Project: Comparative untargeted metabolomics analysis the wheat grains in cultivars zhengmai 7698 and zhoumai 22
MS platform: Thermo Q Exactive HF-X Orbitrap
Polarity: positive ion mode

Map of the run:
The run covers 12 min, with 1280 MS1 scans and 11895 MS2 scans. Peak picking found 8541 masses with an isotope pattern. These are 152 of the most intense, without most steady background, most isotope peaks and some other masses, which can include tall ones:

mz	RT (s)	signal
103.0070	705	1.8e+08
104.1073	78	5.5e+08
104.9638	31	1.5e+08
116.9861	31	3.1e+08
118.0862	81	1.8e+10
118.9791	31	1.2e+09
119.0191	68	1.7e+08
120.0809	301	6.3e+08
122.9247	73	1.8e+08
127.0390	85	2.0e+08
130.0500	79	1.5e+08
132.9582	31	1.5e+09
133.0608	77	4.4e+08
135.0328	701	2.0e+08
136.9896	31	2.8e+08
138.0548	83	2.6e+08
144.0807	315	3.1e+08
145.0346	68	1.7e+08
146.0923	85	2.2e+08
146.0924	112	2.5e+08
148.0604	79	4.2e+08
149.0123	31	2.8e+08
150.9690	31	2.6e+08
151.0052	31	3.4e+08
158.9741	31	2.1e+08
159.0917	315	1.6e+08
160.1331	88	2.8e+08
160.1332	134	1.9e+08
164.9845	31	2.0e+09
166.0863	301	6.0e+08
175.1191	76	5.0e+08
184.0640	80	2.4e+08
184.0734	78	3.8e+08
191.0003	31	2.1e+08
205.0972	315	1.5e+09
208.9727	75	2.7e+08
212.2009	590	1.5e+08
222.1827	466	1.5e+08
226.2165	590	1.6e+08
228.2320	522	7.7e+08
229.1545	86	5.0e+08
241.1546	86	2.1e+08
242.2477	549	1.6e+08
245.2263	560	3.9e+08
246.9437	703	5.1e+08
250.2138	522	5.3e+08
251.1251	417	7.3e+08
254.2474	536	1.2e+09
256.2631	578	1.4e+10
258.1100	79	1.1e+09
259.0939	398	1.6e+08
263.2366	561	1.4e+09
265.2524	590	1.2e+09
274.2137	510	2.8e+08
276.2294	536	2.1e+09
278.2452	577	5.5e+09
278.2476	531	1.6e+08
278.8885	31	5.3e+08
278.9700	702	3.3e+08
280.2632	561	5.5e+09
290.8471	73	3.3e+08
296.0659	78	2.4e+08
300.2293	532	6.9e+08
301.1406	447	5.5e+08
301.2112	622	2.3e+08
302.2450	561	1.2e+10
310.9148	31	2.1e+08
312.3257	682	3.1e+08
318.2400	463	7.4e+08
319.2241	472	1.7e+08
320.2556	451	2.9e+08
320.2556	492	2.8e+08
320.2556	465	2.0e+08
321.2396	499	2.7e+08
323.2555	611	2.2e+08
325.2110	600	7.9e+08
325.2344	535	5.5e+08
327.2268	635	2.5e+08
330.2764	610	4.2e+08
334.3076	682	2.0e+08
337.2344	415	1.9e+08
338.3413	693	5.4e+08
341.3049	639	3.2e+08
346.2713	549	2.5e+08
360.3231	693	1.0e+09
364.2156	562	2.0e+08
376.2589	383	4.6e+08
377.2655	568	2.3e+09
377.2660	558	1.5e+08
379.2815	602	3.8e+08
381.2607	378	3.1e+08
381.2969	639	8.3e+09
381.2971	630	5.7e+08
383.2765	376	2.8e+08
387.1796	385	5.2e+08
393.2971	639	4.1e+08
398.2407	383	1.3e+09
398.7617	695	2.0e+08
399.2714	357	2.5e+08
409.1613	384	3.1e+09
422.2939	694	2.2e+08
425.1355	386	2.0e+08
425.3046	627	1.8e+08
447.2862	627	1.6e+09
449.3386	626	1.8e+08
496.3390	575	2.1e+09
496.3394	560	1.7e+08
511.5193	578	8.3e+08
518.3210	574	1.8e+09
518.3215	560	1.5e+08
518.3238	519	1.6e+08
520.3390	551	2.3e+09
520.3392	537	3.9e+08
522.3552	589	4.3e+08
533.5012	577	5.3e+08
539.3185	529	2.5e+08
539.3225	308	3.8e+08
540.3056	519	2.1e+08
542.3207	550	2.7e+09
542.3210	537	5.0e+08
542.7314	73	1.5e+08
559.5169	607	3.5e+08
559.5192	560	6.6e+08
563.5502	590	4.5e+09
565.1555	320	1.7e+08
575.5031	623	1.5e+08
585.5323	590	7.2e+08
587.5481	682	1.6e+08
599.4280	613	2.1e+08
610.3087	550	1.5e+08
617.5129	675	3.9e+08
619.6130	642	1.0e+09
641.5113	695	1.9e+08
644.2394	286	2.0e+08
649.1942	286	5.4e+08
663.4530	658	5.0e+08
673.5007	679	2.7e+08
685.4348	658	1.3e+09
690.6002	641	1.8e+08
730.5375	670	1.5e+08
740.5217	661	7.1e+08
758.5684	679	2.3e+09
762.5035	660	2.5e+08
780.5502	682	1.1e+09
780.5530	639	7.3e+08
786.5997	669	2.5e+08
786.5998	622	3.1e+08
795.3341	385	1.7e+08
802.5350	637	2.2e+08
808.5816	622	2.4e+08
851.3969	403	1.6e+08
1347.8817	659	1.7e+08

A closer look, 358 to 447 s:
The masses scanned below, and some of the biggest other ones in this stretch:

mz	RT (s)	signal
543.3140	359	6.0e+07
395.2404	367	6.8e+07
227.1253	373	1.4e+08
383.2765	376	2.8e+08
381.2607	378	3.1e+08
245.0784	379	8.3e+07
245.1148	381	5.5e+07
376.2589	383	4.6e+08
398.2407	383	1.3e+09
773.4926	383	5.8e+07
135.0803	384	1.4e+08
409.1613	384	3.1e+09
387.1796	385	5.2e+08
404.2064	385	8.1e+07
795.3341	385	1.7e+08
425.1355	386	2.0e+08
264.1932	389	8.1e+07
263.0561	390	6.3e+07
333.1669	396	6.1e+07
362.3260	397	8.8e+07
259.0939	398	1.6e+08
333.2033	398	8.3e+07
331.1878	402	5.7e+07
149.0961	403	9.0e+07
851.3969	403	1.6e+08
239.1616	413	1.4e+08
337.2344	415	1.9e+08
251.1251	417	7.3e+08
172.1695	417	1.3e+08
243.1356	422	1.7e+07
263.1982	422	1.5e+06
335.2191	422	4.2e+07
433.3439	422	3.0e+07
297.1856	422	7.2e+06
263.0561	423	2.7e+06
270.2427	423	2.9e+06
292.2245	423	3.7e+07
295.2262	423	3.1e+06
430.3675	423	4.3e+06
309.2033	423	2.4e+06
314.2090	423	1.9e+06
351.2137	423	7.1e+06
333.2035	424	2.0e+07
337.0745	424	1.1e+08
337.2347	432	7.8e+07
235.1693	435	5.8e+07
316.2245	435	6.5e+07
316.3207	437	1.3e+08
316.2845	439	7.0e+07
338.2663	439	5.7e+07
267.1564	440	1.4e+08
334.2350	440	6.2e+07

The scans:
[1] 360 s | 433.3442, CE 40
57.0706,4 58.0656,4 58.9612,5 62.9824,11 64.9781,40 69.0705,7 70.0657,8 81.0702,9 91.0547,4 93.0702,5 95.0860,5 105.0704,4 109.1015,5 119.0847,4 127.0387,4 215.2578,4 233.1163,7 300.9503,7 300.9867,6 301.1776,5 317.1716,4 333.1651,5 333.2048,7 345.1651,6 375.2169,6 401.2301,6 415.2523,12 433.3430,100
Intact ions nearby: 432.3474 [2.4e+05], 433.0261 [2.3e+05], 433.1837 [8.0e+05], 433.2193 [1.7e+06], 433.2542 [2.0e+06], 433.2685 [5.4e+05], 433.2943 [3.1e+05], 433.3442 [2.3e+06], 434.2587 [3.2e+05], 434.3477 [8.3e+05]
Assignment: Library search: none. No confident formula. Small ions: 109.1015 C8H13+, 95.0860 C7H11+, 81.0702 C6H9+, 70.0657 C4H8N+, 69.0705 C5H9+. Often a marker: 70.0657 (proline immonium); isomers are possible. The spectrum may be mixed.

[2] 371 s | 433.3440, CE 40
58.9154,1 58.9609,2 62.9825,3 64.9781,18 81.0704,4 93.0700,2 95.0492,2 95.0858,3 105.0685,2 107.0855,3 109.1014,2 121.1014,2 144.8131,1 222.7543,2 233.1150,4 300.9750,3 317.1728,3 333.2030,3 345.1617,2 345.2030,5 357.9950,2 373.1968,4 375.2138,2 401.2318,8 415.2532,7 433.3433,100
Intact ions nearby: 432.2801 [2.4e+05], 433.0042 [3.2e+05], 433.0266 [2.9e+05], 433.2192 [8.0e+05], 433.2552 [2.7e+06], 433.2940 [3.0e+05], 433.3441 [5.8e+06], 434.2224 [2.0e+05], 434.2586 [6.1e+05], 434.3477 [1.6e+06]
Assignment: Ion formula C29H46NaO+; adduct and structure open. Another ion of the same compound would help confirm this.

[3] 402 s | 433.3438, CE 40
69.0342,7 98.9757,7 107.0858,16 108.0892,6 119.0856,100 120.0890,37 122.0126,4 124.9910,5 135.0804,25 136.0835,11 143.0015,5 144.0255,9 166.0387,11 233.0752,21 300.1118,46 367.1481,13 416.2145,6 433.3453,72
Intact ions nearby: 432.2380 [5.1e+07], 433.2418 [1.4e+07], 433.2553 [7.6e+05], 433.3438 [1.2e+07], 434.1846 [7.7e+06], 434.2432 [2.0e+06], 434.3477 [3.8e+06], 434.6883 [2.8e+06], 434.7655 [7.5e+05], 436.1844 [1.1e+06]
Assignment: Tentative composition C29H46NaO+. Estimated probability 0.71. Class: Steroids and steroid derivatives. Another ion of the same compound would help confirm this. The spectrum may be mixed.

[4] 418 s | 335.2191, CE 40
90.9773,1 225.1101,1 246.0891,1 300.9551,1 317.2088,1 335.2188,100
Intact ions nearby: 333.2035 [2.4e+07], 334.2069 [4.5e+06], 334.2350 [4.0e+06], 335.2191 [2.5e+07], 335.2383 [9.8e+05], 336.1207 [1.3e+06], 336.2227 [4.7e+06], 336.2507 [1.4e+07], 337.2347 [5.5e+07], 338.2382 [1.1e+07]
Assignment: Tentative composition C18H32NaO4+.

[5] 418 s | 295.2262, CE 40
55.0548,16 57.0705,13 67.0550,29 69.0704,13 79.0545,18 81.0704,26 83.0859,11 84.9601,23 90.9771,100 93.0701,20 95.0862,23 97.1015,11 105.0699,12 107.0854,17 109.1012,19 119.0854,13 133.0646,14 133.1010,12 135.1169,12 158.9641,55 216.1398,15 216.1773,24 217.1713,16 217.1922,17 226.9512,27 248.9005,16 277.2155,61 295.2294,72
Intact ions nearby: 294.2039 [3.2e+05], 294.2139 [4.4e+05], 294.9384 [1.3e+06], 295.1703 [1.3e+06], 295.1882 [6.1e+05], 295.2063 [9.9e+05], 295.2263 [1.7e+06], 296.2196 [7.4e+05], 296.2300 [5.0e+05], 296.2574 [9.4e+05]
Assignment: C18H31O3+; most likely C18H30O3 as [M+H]+. No structure assigned. Estimated probability 0.75. The spectrum may be mixed.

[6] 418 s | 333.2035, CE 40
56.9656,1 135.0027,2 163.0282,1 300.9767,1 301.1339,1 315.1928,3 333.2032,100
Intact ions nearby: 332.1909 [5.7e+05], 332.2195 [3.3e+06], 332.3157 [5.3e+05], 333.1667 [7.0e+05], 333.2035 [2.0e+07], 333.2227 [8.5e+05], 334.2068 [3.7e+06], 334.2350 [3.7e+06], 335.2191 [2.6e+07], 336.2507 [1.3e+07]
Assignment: Tentative composition C18H30NaO4+.

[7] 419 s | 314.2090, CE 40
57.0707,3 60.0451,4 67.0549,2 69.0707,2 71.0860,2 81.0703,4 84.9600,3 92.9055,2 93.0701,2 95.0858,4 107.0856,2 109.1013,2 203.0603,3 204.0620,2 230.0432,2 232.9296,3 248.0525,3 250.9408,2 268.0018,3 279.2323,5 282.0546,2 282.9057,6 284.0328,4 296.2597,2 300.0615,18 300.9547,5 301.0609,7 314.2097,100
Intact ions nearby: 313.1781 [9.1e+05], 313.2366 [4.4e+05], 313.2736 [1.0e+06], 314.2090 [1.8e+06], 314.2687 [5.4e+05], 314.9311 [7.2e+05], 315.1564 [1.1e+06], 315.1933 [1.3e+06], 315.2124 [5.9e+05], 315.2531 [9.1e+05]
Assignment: Tentative composition C15H28N3O4+. This spectrum alone may not be enough to confirm it.

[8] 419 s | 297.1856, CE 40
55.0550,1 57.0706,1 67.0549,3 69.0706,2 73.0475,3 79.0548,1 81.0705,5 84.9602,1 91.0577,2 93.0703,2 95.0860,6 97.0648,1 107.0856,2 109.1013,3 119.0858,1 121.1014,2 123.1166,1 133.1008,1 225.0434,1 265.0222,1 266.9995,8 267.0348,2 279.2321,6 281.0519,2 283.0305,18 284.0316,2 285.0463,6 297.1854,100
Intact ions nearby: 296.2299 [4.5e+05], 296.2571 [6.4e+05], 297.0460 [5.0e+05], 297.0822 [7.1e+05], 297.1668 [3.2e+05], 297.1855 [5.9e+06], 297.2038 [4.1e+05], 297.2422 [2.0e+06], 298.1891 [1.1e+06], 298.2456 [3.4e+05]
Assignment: Probably not a sample metabolite as such: magnesium adduct ion, MgC14H29N2OS+. A better scan would help confirm this. Estimated probability 0.93.

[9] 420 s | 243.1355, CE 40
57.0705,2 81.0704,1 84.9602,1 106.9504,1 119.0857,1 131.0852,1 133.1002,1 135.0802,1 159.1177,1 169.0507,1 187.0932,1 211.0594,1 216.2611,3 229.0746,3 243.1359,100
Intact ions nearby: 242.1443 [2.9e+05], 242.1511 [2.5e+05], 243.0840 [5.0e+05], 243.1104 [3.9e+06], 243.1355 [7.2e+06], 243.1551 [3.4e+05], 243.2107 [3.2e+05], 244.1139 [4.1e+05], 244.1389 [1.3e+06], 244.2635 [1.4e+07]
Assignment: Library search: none. No confident formula. Small ions: 159.1177 C12H15+, 131.0852 C10H11+, 119.0857 C9H11+, 81.0704 C6H9+, 57.0705 C4H9+.

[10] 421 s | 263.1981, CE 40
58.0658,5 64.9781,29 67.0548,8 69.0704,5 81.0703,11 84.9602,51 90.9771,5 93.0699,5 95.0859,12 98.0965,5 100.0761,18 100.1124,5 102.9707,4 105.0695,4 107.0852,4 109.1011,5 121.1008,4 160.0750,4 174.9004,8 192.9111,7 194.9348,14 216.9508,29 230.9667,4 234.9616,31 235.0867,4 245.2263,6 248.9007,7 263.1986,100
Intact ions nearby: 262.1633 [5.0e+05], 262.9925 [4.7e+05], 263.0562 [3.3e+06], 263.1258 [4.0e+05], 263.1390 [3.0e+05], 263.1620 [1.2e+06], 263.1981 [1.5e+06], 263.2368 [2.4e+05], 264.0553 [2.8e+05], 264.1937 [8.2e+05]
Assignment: Tentative composition C13H23N6+. This spectrum alone may not be enough to confirm it. The spectrum may be mixed.

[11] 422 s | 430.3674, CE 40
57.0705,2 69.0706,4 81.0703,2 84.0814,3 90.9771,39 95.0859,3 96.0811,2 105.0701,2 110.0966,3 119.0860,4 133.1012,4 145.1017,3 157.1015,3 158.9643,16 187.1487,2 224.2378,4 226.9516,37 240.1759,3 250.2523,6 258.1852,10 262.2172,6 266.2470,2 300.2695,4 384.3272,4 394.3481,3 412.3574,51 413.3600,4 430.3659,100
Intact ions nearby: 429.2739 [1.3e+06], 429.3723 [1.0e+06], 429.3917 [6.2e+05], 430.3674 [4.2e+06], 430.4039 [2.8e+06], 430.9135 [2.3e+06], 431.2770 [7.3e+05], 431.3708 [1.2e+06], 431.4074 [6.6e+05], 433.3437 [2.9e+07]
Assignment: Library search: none. No confident formula. Losses from the precursor: H2O to 412.3574. Small ions: 133.1012 C10H13+, 119.0860 C9H11+, 110.0966 C7H12N+, 95.0859 C7H11+, 69.0706 C5H9+. The spectrum may be mixed.

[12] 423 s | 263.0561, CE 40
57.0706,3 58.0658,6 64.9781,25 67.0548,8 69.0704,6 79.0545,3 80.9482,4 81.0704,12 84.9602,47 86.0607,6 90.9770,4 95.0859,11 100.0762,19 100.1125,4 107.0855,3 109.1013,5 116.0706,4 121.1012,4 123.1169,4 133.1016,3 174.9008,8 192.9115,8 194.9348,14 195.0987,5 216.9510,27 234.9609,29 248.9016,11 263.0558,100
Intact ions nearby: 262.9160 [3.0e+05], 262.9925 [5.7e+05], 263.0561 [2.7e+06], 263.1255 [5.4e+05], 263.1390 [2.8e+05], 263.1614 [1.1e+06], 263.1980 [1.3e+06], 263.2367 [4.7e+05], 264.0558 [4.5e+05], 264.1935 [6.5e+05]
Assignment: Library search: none. No confident formula. Small ions: 116.0706 C5H10NO2+, 100.0762 C5H10NO+, 86.0607 C4H8NO+, 67.0548 C5H7+, 58.0658 C3H8N+. The spectrum may be mixed.

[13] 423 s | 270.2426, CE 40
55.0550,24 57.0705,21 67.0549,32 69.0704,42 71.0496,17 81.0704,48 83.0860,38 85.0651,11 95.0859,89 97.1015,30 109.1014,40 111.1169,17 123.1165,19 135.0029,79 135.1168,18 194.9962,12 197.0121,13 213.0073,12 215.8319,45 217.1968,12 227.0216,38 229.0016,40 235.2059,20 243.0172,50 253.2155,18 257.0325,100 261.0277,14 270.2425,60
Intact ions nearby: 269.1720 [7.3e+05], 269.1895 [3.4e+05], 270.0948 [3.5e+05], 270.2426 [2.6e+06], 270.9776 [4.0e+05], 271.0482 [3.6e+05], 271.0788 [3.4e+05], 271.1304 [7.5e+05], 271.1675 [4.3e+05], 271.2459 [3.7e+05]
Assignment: Ion formula C16H32NO2+; adduct and structure open. Estimated probability 0.98.

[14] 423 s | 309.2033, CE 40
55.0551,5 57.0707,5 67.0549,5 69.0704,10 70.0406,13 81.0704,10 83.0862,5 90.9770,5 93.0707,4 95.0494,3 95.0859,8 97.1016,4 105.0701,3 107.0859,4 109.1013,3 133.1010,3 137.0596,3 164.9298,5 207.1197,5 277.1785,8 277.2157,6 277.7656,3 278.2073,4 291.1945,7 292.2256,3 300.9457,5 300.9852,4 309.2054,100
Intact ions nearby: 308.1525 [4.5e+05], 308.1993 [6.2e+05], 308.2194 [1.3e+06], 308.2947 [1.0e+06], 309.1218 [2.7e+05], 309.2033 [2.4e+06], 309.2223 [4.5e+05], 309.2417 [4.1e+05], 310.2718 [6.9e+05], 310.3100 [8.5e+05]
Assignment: Tentative composition C16H30NaO4+. This spectrum alone may not be enough to confirm it. Estimated probability 0.82.

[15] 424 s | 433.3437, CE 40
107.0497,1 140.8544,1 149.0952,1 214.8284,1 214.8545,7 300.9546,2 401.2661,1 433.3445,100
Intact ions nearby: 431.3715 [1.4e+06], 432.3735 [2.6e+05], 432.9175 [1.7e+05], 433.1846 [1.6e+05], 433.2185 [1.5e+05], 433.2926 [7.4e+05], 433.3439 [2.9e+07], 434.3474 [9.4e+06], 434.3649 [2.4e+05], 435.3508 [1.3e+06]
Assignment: Tentative composition C29H46NaO+. Another ion of the same compound would help confirm this.

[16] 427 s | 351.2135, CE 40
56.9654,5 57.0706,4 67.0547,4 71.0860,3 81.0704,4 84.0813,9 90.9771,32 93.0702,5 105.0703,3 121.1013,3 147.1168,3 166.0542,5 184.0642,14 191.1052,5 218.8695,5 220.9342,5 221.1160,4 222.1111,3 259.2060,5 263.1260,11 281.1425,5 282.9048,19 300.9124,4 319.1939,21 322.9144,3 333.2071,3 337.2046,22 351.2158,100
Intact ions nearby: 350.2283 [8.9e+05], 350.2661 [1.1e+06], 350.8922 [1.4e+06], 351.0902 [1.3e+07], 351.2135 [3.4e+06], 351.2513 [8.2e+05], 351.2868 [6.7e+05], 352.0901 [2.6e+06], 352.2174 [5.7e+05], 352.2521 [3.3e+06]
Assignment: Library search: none. No confident formula. Small ions: 93.0702 C7H9+, 84.0813 C5H10N+, 81.0704 C6H9+, 67.0547 C5H7+, 57.0706 C4H9+. Often a marker: 84.0813 (lysine or pipecolate immonium); isomers are possible. The spectrum may be mixed.

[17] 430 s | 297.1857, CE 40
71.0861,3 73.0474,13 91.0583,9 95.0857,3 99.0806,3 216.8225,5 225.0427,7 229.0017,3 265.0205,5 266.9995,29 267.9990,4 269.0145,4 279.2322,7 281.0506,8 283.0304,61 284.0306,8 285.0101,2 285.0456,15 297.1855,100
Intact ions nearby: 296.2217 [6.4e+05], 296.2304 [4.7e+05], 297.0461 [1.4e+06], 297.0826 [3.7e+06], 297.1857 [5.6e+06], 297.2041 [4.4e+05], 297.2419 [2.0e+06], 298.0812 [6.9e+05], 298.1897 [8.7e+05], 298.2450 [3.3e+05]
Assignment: Probably not a sample metabolite as such: magnesium adduct ion, MgC14H29N2OS+. A better scan would help confirm this. Estimated probability 0.93. The spectrum may be mixed.

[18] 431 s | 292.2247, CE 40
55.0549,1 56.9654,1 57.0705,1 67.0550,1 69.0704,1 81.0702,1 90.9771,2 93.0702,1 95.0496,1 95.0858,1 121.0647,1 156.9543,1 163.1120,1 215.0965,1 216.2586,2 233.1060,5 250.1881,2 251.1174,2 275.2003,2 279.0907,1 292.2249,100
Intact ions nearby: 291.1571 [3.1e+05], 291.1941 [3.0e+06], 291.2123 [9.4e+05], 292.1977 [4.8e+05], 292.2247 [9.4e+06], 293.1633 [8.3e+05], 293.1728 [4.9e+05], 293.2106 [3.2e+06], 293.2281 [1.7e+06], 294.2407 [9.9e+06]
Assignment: Ion formula C16H31NNaO2+; adduct and structure open. Another ion of the same compound would help confirm this.

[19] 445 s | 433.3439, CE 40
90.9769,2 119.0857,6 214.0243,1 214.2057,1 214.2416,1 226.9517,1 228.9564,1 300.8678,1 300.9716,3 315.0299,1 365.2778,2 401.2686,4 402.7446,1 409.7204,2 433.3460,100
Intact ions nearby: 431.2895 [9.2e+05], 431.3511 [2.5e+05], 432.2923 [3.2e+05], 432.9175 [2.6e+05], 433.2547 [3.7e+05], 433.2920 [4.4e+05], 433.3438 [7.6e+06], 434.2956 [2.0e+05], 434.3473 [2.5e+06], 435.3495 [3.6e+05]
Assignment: Ion formula C29H46NaO+; adduct and structure open. Another ion of the same compound would help confirm this.

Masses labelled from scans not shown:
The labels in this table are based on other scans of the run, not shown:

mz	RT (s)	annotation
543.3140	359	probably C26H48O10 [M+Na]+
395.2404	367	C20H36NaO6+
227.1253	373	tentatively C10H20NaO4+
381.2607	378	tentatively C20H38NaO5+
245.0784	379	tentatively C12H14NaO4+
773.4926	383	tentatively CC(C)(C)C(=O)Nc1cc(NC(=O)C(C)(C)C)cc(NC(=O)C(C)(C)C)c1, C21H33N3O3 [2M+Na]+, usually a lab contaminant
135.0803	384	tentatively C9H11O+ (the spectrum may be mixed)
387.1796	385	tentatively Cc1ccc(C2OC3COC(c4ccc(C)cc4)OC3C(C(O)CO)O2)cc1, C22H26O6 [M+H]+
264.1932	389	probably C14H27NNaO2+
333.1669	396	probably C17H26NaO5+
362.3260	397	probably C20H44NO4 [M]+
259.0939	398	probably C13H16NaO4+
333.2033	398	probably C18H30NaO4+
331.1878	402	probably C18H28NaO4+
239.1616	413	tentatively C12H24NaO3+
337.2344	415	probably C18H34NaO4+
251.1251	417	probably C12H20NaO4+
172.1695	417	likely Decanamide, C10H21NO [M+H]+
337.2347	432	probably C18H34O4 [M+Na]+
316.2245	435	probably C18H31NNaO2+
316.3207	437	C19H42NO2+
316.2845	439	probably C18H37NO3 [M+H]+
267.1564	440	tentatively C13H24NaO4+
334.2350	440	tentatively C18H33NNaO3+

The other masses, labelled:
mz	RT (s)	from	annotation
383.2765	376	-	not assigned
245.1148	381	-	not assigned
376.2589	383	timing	probably [M+H]+ of the molecule that gives 773.4926 (C21H33N3O3), usually a lab contaminant
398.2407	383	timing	probably [M+Na]+ of the molecule that gives 773.4926 (C21H33N3O3), usually a lab contaminant
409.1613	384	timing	probably [M+Na]+ of the molecule that gives 387.1796 (C22H26O6)
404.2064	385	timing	probably [M+NH4]+ of the molecule that gives 387.1796 (C22H26O6)
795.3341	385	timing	probably [2M+Na]+ of the molecule that gives 387.1796 (C22H26O6)
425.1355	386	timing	probably [M+K]+ of the molecule that gives 387.1796 (C22H26O6)
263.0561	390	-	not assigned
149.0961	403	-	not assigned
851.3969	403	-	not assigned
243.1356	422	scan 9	not assigned
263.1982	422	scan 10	tentatively C13H23N6+ (the spectrum may be mixed)
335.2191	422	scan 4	tentatively C18H32NaO4+
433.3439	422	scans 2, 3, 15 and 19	probably C29H46NaO+
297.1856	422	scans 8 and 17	probably a magnesium adduct ion
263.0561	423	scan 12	not assigned
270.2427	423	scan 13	C16H32NO2+
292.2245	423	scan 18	probably C16H31NNaO2+
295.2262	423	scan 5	probably C18H30O3 [M+H]+ (the spectrum may be mixed)
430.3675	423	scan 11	not assigned
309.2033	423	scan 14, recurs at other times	tentatively C16H30NaO4+ (perhaps background, or a peak's tail)
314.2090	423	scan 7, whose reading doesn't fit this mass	not assigned
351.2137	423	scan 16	not assigned
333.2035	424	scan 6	tentatively C18H30NaO4+
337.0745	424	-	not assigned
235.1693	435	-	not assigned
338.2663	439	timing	probably [M+Na]+ of the molecule that gives 316.2845 (C18H37NO3)

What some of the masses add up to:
- At 383 s, 3 masses probably come from one molecule, tentatively CC(C)(C)C(=O)Nc1cc(NC(=O)C(C)(C)C)cc(NC(=O)C(C)(C)C)c1 (C21H33N3O3), usually a lab contaminant: 773.4926 [2M+Na]+, 376.2589 [M+H]+ and 398.2407 [M+Na]+.
- At 385 s, 5 masses probably come from one molecule, tentatively Cc1ccc(C2OC3COC(c4ccc(C)cc4)OC3C(C(O)CO)O2)cc1 (C22H26O6): 387.1796 [M+H]+, 409.1613 [M+Na]+, 404.2064 [M+NH4]+, 425.1355 [M+K]+ and 795.3341 [2M+Na]+.
- At 439 s, 2 masses probably come from one molecule, C18H37NO3: 316.2845 [M+H]+ and 338.2663 [M+Na]+.